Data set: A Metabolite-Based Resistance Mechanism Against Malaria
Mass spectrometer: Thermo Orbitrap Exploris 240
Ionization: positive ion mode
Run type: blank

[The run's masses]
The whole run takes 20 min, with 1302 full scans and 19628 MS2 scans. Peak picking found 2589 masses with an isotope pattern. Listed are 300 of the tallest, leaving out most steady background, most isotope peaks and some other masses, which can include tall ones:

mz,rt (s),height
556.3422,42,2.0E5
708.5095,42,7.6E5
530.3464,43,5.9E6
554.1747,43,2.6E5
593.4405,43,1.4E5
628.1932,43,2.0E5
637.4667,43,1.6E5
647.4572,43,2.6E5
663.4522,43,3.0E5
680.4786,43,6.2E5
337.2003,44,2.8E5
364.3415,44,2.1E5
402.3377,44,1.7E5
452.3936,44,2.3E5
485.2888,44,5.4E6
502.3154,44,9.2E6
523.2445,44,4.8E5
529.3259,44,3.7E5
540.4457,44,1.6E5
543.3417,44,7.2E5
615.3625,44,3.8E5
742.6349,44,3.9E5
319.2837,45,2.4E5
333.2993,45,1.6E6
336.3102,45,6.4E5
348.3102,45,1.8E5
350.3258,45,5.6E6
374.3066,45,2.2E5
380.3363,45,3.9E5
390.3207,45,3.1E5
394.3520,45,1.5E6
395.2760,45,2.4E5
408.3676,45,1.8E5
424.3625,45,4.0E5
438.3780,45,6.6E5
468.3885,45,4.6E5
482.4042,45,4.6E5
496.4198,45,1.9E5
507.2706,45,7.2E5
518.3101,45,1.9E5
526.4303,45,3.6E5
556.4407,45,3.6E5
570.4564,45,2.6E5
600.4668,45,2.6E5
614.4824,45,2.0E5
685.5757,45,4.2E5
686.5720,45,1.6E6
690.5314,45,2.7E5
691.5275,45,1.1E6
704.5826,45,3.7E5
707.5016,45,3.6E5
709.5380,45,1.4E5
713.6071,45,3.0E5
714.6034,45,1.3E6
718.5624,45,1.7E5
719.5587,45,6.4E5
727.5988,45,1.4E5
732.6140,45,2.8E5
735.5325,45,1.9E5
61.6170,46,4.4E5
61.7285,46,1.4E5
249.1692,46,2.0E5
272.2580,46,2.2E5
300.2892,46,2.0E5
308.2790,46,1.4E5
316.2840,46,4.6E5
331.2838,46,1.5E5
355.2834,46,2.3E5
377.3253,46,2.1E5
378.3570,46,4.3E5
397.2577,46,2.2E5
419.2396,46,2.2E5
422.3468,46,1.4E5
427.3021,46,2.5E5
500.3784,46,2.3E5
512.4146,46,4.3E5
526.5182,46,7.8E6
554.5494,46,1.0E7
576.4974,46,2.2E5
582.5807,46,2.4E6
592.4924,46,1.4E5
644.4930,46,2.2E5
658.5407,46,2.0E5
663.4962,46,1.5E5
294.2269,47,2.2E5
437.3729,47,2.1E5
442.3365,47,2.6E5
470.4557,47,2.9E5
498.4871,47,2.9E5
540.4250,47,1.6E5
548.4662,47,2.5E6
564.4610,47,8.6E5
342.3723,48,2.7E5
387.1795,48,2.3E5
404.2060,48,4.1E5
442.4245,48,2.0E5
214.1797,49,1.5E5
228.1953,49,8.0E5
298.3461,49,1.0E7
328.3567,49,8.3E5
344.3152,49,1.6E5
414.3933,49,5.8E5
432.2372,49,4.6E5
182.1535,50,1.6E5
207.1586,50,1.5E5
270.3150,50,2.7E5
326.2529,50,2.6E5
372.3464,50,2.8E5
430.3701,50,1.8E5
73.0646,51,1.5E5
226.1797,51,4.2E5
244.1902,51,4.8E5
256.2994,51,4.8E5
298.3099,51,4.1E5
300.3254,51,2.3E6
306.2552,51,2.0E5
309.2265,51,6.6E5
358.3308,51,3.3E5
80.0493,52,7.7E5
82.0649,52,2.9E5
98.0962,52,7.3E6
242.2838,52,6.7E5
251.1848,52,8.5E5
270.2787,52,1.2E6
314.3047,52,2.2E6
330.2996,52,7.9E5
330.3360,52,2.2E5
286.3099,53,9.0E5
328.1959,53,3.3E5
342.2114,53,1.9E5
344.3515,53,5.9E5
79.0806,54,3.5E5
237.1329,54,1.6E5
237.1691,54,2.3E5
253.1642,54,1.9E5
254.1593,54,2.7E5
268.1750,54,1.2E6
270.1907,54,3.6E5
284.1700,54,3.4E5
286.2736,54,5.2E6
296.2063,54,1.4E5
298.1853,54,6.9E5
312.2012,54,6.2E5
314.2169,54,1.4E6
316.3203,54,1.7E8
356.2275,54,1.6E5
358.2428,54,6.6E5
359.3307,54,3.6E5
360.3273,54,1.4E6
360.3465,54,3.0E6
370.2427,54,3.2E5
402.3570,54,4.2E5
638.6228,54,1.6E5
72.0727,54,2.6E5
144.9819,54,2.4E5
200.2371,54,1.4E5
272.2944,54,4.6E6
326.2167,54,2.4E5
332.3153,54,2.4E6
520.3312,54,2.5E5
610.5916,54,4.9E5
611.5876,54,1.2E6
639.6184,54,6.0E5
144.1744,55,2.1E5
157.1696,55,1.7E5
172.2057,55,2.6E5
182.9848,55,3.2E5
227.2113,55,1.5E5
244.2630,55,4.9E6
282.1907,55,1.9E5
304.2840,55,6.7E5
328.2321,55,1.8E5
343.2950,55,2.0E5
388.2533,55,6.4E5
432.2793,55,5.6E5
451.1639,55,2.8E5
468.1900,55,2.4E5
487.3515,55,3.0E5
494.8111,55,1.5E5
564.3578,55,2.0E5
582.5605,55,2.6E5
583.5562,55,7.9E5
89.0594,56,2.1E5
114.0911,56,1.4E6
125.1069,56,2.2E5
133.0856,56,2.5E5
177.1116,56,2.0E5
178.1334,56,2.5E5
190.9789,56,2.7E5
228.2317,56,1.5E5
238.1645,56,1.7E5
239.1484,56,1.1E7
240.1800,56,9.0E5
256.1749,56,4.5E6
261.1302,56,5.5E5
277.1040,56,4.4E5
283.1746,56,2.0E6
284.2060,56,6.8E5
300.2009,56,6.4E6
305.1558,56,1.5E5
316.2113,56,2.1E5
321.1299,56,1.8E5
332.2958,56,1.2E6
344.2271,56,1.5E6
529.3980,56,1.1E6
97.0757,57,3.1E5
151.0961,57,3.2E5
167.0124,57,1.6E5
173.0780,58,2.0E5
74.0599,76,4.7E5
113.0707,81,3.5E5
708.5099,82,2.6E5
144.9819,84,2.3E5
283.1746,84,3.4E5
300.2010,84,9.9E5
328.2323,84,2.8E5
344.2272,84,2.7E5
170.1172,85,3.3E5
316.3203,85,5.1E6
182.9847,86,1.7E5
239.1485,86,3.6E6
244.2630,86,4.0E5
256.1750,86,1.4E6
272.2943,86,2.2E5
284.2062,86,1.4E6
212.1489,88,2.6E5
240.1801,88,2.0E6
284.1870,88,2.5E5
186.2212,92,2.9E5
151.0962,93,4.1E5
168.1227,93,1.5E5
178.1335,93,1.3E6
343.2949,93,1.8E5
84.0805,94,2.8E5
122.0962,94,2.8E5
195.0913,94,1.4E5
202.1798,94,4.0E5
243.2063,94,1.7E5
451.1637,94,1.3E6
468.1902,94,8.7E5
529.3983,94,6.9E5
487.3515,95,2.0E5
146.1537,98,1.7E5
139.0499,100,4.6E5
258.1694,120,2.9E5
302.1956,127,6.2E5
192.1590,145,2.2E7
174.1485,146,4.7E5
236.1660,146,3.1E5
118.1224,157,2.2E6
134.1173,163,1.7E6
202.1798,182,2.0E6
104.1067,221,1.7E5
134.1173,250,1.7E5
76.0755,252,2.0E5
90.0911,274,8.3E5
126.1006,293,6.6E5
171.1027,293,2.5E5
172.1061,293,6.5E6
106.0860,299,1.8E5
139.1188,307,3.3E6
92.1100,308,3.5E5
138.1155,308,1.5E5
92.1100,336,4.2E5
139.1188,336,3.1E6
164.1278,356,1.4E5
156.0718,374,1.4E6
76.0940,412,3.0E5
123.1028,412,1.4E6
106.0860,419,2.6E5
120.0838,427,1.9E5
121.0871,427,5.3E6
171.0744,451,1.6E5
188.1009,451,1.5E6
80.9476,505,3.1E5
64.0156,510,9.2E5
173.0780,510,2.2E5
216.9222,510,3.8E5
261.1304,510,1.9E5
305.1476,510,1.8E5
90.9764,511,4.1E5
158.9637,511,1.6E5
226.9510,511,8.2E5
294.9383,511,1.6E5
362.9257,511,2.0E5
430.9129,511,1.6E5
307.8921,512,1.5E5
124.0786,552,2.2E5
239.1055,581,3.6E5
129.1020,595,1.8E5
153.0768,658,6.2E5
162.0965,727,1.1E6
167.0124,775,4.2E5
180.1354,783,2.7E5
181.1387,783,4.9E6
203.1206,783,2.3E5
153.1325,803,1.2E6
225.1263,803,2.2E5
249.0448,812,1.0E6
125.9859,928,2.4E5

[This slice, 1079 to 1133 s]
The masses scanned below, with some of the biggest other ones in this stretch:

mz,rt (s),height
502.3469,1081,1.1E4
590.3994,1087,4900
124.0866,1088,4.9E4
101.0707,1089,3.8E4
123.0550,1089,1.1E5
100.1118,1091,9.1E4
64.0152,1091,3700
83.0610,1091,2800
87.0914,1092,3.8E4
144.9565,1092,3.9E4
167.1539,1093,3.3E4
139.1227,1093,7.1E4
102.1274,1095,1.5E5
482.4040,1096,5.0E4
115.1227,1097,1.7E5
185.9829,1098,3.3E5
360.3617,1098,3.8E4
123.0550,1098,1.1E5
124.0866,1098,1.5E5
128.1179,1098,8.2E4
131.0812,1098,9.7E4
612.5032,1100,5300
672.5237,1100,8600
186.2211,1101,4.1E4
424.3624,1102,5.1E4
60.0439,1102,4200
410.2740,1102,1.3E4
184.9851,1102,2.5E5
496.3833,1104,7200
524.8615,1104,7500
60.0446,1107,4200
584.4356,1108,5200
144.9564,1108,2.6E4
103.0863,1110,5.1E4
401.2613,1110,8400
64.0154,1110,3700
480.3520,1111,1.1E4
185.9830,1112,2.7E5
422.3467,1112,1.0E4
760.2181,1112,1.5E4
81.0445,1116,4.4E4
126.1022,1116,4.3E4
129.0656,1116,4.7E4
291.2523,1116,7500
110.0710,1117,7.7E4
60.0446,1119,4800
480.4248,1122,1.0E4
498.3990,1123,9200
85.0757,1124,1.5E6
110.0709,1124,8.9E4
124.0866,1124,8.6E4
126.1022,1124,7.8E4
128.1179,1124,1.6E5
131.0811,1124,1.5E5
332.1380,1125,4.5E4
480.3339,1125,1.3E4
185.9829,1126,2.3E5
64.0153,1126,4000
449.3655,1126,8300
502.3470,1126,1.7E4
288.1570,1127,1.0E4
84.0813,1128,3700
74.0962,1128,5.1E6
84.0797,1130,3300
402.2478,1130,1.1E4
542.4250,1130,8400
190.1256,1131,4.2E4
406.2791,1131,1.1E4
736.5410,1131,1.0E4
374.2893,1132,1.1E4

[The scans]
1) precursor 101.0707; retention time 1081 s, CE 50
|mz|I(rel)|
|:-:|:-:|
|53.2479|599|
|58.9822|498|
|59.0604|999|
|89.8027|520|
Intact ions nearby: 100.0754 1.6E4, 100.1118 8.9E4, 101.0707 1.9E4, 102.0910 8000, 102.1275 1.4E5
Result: Ion formula C4H9N2O+; adduct and structure open. A better scan would help confirm this. Some main peaks are unassigned, so the spectrum may be mixed. The spectrum may be mixed.

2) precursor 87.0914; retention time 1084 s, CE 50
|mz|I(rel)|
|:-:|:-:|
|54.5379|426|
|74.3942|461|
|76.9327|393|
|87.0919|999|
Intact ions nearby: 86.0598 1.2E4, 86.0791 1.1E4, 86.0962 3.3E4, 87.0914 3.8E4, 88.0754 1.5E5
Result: Ion formula C4H11N2+; adduct and structure open. A better scan would help confirm this. Some main peaks are unassigned, so the spectrum may be mixed.

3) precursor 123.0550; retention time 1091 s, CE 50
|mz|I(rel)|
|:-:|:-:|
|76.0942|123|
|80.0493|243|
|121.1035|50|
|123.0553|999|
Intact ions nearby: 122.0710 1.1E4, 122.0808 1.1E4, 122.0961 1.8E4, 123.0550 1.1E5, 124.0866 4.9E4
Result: C6H7N2O+; most likely C6H6N2O as [M+H]+. No structure assigned. Confidence 0.75.
Candidates for C6H6N2O [M+H]+, with the chance of each:
Nicotinamide, NC(=O)c1cccnc1 (0.32)
Isonicotinamide, NC(=O)c1ccncc1 (0.08)
4H-pyrrolo[1,2-e][1,2,5]oxadiazine, C1=NOc2cccn2C1 (0.05)
other (0.55)
Fragment ions:
m/z 80.0493 C5H6N+
m/z 123.0553 C6H7N2O+ (precursor)

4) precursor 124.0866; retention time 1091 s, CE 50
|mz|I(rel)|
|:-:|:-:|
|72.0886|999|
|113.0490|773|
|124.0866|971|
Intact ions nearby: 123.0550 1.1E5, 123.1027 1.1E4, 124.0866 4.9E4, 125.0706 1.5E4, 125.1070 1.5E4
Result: Tentative composition C6H10N3+. A better scan would help confirm this.

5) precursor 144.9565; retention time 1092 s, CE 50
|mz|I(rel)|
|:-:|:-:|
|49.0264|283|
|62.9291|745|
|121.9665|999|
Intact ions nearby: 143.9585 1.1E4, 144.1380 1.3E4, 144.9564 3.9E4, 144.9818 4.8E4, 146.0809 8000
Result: Likely inorganic or metal-containing ion. Confidence 0.80. The spectrum may be mixed.

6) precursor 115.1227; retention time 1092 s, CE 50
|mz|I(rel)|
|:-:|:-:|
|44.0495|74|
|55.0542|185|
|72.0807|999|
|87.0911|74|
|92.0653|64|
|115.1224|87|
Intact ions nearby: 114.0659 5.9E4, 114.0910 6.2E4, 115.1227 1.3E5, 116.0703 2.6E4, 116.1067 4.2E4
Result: C6H15N2+; most likely C6H14N2 as [M+H]+. No structure assigned. Confidence 0.74.
Candidates for C6H14N2 [M+H]+, with the chance of each:
2,4,5-trimethylimidazolidine, CC1NC(C)C(C)N1 (0.05)
2-methyl-1,3-diazepane, CC1NCCCCN1 (0.04)
N'-ethenylbutane-1,4-diamine, C=CNCCCCN (0.04)
2-(aziridin-1-yl)-2-methylpropan-1-amine, CC(C)(CN)N1CC1 (0.03)
other (0.84)
Fragment ions:
m/z 44.0495 C2H6N+
m/z 55.0542 C4H7+
m/z 72.0807 C4H10N+
m/z 87.0911 C4H11N2+
m/z 115.1224 C6H15N2+ (precursor)

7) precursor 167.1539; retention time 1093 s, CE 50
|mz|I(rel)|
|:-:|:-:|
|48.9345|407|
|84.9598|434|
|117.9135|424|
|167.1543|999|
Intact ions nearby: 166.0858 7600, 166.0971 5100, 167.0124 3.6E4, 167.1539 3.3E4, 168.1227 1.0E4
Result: Tentative composition C10H19N2+. A better scan would help confirm this. Some main peaks are unassigned, so the spectrum may be mixed. The spectrum may be mixed.

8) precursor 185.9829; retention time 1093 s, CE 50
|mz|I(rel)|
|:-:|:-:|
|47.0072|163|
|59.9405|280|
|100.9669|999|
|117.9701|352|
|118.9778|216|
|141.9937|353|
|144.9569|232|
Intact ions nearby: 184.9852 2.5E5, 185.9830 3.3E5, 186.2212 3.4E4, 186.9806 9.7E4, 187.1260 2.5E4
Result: Likely inorganic or metal-containing ion. Confidence 0.80.

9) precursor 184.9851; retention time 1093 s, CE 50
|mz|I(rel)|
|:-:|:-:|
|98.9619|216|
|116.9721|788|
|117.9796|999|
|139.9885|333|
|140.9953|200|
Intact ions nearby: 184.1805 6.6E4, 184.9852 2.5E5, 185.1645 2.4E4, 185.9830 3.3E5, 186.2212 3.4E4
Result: Likely inorganic or metal-containing ion. Confidence 0.80.

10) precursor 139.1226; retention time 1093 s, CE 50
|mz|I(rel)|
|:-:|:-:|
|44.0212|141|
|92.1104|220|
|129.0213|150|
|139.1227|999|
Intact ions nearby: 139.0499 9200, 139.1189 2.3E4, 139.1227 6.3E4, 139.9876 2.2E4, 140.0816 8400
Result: Ion formula C8H15N2+; adduct and structure open. A better scan would help confirm this.

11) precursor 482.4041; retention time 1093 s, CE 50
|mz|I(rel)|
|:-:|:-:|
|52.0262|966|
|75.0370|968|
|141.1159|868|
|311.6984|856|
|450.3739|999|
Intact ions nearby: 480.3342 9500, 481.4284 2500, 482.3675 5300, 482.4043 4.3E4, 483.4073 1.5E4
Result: Tentative composition C25H56NO7+. A better scan would help confirm this. Some main peaks are unassigned, so the spectrum may be mixed.

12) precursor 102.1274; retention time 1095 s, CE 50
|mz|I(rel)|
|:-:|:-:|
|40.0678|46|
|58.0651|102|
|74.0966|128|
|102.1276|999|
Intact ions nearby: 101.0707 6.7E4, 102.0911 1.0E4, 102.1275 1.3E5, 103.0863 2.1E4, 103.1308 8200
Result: C6H16N+; most likely C6H15N as [M+H]+. No structure assigned. Confidence 0.71. Class: Organonitrogen compounds.
Candidates for C6H15N [M+H]+, with the chance of each:
Triethylamine, CCN(CC)CC (0.30)
hexylamine, CCCCCCN (0.14)
other (0.56)
Fragment ions:
m/z 58.0651 C3H8N+
m/z 74.0966 C4H12N+
m/z 102.1276 C6H16N+ (precursor)

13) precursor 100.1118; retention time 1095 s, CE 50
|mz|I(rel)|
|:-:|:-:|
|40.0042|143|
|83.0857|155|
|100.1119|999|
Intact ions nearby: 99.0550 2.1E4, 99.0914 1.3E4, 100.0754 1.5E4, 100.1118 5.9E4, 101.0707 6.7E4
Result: Ion formula C6H14N+; adduct and structure open. A better scan would help confirm this. Confidence 0.98.
Fragment ions:
m/z 83.0857 C6H11+
m/z 100.1119 C6H14N+ (precursor)

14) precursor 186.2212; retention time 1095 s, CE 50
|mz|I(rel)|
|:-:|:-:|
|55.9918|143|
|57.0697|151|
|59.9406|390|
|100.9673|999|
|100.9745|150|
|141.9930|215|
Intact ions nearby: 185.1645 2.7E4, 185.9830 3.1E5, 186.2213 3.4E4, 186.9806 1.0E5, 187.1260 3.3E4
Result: Tentative composition C12H28N+. Some main peaks are unassigned, so the spectrum may be mixed. The spectrum may be mixed.

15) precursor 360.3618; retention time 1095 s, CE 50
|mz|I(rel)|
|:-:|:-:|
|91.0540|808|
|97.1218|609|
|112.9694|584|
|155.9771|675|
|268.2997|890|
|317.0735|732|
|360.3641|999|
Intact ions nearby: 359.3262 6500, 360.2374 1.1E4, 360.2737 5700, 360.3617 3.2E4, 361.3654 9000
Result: Tentatively Cetalkonium, CCCCCCCCCCCCCCCC[N+](C)(C)Cc1ccccc1 or a related isomer (C25H46N, [M]+).

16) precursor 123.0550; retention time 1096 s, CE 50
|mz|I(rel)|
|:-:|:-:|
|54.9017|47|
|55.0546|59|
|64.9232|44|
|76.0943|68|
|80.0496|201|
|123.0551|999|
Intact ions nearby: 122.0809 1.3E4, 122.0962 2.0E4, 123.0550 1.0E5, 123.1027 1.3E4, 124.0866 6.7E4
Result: C6H7N2O+; most likely C6H6N2O as [M+H]+. No structure assigned. Confidence 0.73.
Candidates for C6H6N2O [M+H]+, with the chance of each:
Nicotinamide, NC(=O)c1cccnc1 (0.26)
4H-pyrrolo[1,2-e][1,2,5]oxadiazine, C1=NOc2cccn2C1 (0.07)
Isonicotinamide, NC(=O)c1ccncc1 (0.06)
other (0.61)
Fragment ions:
m/z 55.0546 C4H7+
m/z 80.0496 C5H6N+
m/z 123.0551 C6H7N2O+ (precursor)

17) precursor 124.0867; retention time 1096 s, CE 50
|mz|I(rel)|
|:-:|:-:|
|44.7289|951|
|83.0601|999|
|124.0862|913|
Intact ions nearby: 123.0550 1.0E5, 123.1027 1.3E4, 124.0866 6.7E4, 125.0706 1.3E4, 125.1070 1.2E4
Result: Tentative composition C6H10N3+. A better scan would help confirm this. Confidence 0.88.
Fragment ions:
m/z 83.0601 C4H7N2+
m/z 124.0862 C6H10N3+ (precursor)

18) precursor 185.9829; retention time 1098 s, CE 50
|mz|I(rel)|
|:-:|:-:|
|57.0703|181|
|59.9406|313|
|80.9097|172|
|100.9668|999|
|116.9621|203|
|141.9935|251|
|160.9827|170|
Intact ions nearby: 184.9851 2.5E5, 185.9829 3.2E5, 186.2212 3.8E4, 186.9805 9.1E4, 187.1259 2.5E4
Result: Likely inorganic or metal-containing ion. Confidence 0.80.

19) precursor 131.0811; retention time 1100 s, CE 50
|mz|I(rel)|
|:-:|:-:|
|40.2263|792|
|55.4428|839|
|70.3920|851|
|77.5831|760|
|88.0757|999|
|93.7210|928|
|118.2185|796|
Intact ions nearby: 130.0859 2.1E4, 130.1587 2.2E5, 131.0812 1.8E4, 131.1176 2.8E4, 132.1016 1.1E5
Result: Ion formula C5H11N2O2+; adduct and structure open. A better scan would help confirm this. Some main peaks are unassigned, so the spectrum may be mixed. The spectrum may be mixed.

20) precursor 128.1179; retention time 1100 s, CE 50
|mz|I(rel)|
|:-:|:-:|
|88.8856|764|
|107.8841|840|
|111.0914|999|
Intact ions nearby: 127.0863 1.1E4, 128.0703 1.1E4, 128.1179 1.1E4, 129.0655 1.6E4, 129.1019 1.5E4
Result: C6H14N3+; most likely C6H13N3 as [M+H]+. No structure assigned. Some main peaks are unassigned, so the spectrum may be mixed. The spectrum may be mixed.

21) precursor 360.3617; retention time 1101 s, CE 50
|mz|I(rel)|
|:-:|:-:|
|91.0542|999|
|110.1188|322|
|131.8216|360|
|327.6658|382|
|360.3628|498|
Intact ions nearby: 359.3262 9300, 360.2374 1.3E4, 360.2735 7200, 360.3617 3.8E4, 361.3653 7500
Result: Ion formula C25H46N+; adduct and structure open. A better scan would help confirm this.

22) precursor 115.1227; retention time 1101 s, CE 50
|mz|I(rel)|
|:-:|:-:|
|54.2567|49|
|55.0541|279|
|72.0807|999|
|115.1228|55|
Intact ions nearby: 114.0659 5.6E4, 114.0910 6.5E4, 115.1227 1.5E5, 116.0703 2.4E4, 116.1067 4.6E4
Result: C6H15N2+; most likely C6H14N2 as [M+H]+. No structure assigned. Confidence 0.74.
Candidates for C6H14N2 [M+H]+, with the chance of each:
2,4,5-trimethylimidazolidine, CC1NC(C)C(C)N1 (0.05)
2-methyl-1,3-diazepane, CC1NCCCCN1 (0.04)
N'-ethenylbutane-1,4-diamine, C=CNCCCCN (0.04)
2-(aziridin-1-yl)-2-methylpropan-1-amine, CC(C)(CN)N1CC1 (0.03)
other (0.84)
Fragment ions:
m/z 55.0541 C4H7+
m/z 72.0807 C4H10N+
m/z 115.1228 C6H15N2+ (precursor)

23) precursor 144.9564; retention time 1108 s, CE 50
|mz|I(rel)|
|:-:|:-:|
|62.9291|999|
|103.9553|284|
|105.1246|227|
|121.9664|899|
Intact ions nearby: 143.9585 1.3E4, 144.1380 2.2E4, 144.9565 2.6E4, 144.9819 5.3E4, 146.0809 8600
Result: Likely inorganic or metal-containing ion. Confidence 0.80. The spectrum may be mixed.

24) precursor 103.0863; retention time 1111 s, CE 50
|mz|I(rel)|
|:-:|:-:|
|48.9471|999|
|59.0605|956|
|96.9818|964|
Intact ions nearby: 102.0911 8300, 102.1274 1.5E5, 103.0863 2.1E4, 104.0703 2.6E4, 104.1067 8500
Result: Tentative composition C4H11N2O+. This ion alone may not settle the call.

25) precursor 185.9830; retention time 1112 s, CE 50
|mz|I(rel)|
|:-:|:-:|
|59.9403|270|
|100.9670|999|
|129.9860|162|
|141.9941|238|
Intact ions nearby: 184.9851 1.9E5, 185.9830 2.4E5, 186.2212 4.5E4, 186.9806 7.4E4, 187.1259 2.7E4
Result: Likely inorganic or metal-containing ion. A better scan would help confirm this. Confidence 0.78.

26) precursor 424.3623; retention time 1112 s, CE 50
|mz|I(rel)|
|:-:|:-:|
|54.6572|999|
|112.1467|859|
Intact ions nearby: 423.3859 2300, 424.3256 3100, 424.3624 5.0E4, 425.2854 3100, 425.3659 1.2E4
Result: Tentative composition C22H50NO6+. A better scan would help confirm this. Some main peaks are unassigned, so the spectrum may be mixed.

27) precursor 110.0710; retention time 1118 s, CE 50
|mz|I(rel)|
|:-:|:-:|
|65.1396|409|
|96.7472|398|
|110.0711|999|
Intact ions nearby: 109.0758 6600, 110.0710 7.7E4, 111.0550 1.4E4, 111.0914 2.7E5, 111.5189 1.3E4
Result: Ion formula C5H8N3+; adduct and structure open. A better scan would help confirm this.

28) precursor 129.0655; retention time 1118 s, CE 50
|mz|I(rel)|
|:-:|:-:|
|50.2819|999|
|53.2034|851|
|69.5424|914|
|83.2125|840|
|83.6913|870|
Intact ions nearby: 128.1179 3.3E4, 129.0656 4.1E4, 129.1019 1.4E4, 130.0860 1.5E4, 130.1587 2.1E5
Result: Tentative composition C5H9N2O2+. A better scan would help confirm this. Some main peaks are unassigned, so the spectrum may be mixed.

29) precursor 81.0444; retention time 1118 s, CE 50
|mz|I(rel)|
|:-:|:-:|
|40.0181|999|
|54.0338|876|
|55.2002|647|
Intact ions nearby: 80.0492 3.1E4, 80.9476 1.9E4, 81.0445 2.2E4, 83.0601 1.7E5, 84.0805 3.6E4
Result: Ion formula C4H5N2+; adduct and structure open. Confidence 0.99.
Fragment ions:
m/z 40.0181 C2H2N+
m/z 54.0338 C3H4N+

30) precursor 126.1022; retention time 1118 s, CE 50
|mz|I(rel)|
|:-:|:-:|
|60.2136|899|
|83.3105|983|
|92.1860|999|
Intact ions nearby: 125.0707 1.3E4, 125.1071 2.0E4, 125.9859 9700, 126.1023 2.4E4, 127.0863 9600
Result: Tentative composition C6H12N3+. This ion alone may not settle the call. Some main peaks are unassigned, so the spectrum may be mixed.

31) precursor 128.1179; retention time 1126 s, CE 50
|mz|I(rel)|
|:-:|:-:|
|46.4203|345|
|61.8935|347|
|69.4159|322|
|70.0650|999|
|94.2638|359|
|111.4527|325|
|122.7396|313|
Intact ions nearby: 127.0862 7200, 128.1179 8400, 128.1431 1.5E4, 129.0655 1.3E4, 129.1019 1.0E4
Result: Ion formula C6H14N3+; adduct and structure open. A better scan would help confirm this. Some main peaks are unassigned, so the spectrum may be mixed. The spectrum may be mixed.

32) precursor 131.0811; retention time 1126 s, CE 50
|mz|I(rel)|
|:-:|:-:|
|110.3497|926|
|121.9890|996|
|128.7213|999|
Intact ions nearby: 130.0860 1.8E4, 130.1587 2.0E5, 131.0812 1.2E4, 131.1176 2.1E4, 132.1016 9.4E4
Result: Ion formula C5H11N2O2+; adduct and structure open. A better scan would help confirm this. The spectrum may be mixed.

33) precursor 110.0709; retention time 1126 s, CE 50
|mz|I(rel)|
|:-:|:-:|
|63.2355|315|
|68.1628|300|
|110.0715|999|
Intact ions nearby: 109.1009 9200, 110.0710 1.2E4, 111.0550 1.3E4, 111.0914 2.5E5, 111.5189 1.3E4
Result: Ion formula C5H8N3+; adduct and structure open. A better scan would help confirm this.

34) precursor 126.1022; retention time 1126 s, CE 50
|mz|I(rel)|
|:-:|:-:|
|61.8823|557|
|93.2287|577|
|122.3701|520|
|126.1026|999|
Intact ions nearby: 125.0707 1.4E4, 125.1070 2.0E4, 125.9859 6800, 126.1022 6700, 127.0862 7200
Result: Tentative composition C6H12N3+. This ion alone may not settle the call. Some main peaks are unassigned, so the spectrum may be mixed. The spectrum may be mixed.

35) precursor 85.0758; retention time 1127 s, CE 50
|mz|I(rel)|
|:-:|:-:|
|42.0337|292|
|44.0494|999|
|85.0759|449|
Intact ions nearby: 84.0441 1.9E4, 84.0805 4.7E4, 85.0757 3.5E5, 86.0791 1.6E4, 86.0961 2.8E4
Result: Tentative composition C4H9N2+. Confidence 0.89.
Fragment ions:
m/z 42.0337 C2H4N+
m/z 44.0494 C2H6N+
m/z 85.0759 C4H9N2+ (precursor)

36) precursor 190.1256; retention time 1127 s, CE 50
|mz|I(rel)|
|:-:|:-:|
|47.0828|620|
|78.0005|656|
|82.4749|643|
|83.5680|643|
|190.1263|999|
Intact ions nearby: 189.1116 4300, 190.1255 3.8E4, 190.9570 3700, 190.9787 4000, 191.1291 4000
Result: Tentative composition C9H20NOS+. A better scan would help confirm this. Some main peaks are unassigned, so the spectrum may be mixed.

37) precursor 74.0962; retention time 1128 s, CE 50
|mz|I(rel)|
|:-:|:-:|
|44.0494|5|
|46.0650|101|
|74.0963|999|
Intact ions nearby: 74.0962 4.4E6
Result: Ion formula C4H12N+; adduct and structure open. Confidence 1.00. Class: Organonitrogen compounds. May be an in-source fragment.
Fragment ions:
m/z 44.0494 C2H6N+
m/z 46.0650 C2H8N+
m/z 74.0963 C4H12N+ (precursor)

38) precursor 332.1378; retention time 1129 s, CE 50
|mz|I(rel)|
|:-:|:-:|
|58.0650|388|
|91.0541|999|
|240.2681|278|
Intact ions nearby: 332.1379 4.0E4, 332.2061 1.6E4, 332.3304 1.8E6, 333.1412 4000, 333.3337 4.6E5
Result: Candidate ion formulas, none certain: C11H28NO6P2+, score 0.12. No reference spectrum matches. The spectrum may be mixed.

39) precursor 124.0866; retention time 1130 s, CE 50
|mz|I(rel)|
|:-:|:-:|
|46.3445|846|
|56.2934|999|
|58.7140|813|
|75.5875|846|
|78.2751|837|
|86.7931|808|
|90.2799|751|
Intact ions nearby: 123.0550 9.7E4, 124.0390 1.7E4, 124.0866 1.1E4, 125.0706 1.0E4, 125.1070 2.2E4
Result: Ion formula C6H10N3+; adduct and structure open. A better scan would help confirm this. Some main peaks are unassigned, so the spectrum may be mixed. The spectrum may be mixed.

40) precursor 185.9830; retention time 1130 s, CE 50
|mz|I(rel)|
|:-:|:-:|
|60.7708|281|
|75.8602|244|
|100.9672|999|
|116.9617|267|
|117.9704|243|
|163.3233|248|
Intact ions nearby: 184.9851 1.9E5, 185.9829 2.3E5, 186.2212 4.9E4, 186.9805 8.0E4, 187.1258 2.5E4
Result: Likely inorganic or metal-containing ion. A better scan would help confirm this. Confidence 0.78.

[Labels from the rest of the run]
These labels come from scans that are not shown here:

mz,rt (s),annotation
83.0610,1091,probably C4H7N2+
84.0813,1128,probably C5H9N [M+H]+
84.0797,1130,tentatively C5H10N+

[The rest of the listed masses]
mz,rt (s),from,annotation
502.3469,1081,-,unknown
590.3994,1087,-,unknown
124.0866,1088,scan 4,tentatively C6H10N3+
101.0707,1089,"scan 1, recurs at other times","probably C4H9N2O+ (the spectrum may be mixed) (perhaps background, or a peak's tail)"
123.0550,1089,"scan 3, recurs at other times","probably C6H6N2O [M+H]+ (perhaps background, or a peak's tail)"
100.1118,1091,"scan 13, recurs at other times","probably C6H14N+ (perhaps background, or a peak's tail)"
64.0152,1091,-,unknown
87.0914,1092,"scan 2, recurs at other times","probably C4H11N2+ (the spectrum may be mixed) (perhaps background, or a peak's tail)"
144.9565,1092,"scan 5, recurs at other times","probably an inorganic or metal-containing ion (perhaps background, or a peak's tail)"
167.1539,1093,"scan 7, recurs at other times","tentatively C10H19N2+ (the spectrum may be mixed) (perhaps background, or a peak's tail)"
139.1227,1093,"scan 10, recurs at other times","probably C8H15N2+ (perhaps background, or a peak's tail)"
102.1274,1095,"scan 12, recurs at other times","probably C6H15N [M+H]+ (perhaps background, or a peak's tail)"
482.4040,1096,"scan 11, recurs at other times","tentatively C25H56NO7+ (the spectrum may be mixed) (perhaps background, or a peak's tail)"
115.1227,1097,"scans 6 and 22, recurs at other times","probably C6H14N2 [M+H]+ (perhaps background, or a peak's tail)"
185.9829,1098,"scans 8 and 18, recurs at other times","probably an inorganic or metal-containing ion (perhaps background, or a peak's tail)"
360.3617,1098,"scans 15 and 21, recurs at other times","tentatively Cetalkonium or an isomer, C25H46N [M]+, usually a lab contaminant (perhaps background, or a peak's tail)"
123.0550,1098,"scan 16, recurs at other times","probably C6H6N2O [M+H]+ (perhaps background, or a peak's tail)"
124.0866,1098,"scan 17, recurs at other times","tentatively C6H10N3+ (perhaps background, or a peak's tail)"
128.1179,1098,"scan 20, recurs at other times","probably C6H13N3 [M+H]+ (the spectrum may be mixed) (perhaps background, or a peak's tail)"
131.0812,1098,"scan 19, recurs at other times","probably C5H11N2O2+ (the spectrum may be mixed) (perhaps background, or a peak's tail)"
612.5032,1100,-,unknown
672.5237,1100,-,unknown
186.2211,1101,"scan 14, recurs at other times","tentatively C12H28N+ (the spectrum may be mixed) (perhaps background, or a peak's tail)"
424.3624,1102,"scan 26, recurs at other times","tentatively C22H50NO6+ (the spectrum may be mixed) (perhaps background, or a peak's tail)"
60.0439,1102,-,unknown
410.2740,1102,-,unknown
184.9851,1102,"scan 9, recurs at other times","probably an inorganic or metal-containing ion (perhaps background, or a peak's tail)"
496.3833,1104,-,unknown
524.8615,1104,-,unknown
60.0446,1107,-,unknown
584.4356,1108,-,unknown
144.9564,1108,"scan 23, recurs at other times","probably an inorganic or metal-containing ion (perhaps background, or a peak's tail)"
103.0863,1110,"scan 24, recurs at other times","tentatively C4H11N2O+ (perhaps background, or a peak's tail)"
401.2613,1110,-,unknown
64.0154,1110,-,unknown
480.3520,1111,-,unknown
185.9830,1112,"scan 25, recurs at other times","probably an inorganic or metal-containing ion (perhaps background, or a peak's tail)"
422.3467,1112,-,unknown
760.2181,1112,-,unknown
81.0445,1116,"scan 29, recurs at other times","C4H5N2+ (perhaps background, or a peak's tail)"
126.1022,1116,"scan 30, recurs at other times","tentatively C6H12N3+ (the spectrum may be mixed) (perhaps background, or a peak's tail)"
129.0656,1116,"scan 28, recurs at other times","tentatively C5H9N2O2+ (the spectrum may be mixed) (perhaps background, or a peak's tail)"
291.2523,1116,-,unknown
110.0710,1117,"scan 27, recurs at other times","probably C5H8N3+ (perhaps background, or a peak's tail)"
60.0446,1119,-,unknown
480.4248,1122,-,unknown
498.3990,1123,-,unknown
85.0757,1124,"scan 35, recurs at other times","tentatively C4H9N2+ (perhaps background, or a peak's tail)"
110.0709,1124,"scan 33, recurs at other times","probably C5H8N3+ (perhaps background, or a peak's tail)"
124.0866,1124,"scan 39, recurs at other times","probably C6H10N3+ (the spectrum may be mixed) (perhaps background, or a peak's tail)"
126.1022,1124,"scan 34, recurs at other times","tentatively C6H12N3+ (the spectrum may be mixed) (perhaps background, or a peak's tail)"
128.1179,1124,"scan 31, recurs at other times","probably C6H14N3+ (the spectrum may be mixed) (perhaps background, or a peak's tail)"
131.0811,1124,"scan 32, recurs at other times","probably C5H11N2O2+ (the spectrum may be mixed) (perhaps background, or a peak's tail)"
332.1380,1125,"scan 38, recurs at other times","unknown (perhaps background, or a peak's tail)"
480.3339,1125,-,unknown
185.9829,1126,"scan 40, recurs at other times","probably an inorganic or metal-containing ion (perhaps background, or a peak's tail)"
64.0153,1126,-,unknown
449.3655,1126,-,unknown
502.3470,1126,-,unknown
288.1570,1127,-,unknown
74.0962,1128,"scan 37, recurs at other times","C4H12N+ (perhaps background, or a peak's tail)"
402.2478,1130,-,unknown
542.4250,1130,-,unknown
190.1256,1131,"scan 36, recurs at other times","tentatively C9H20NOS+ (the spectrum may be mixed) (perhaps background, or a peak's tail)"
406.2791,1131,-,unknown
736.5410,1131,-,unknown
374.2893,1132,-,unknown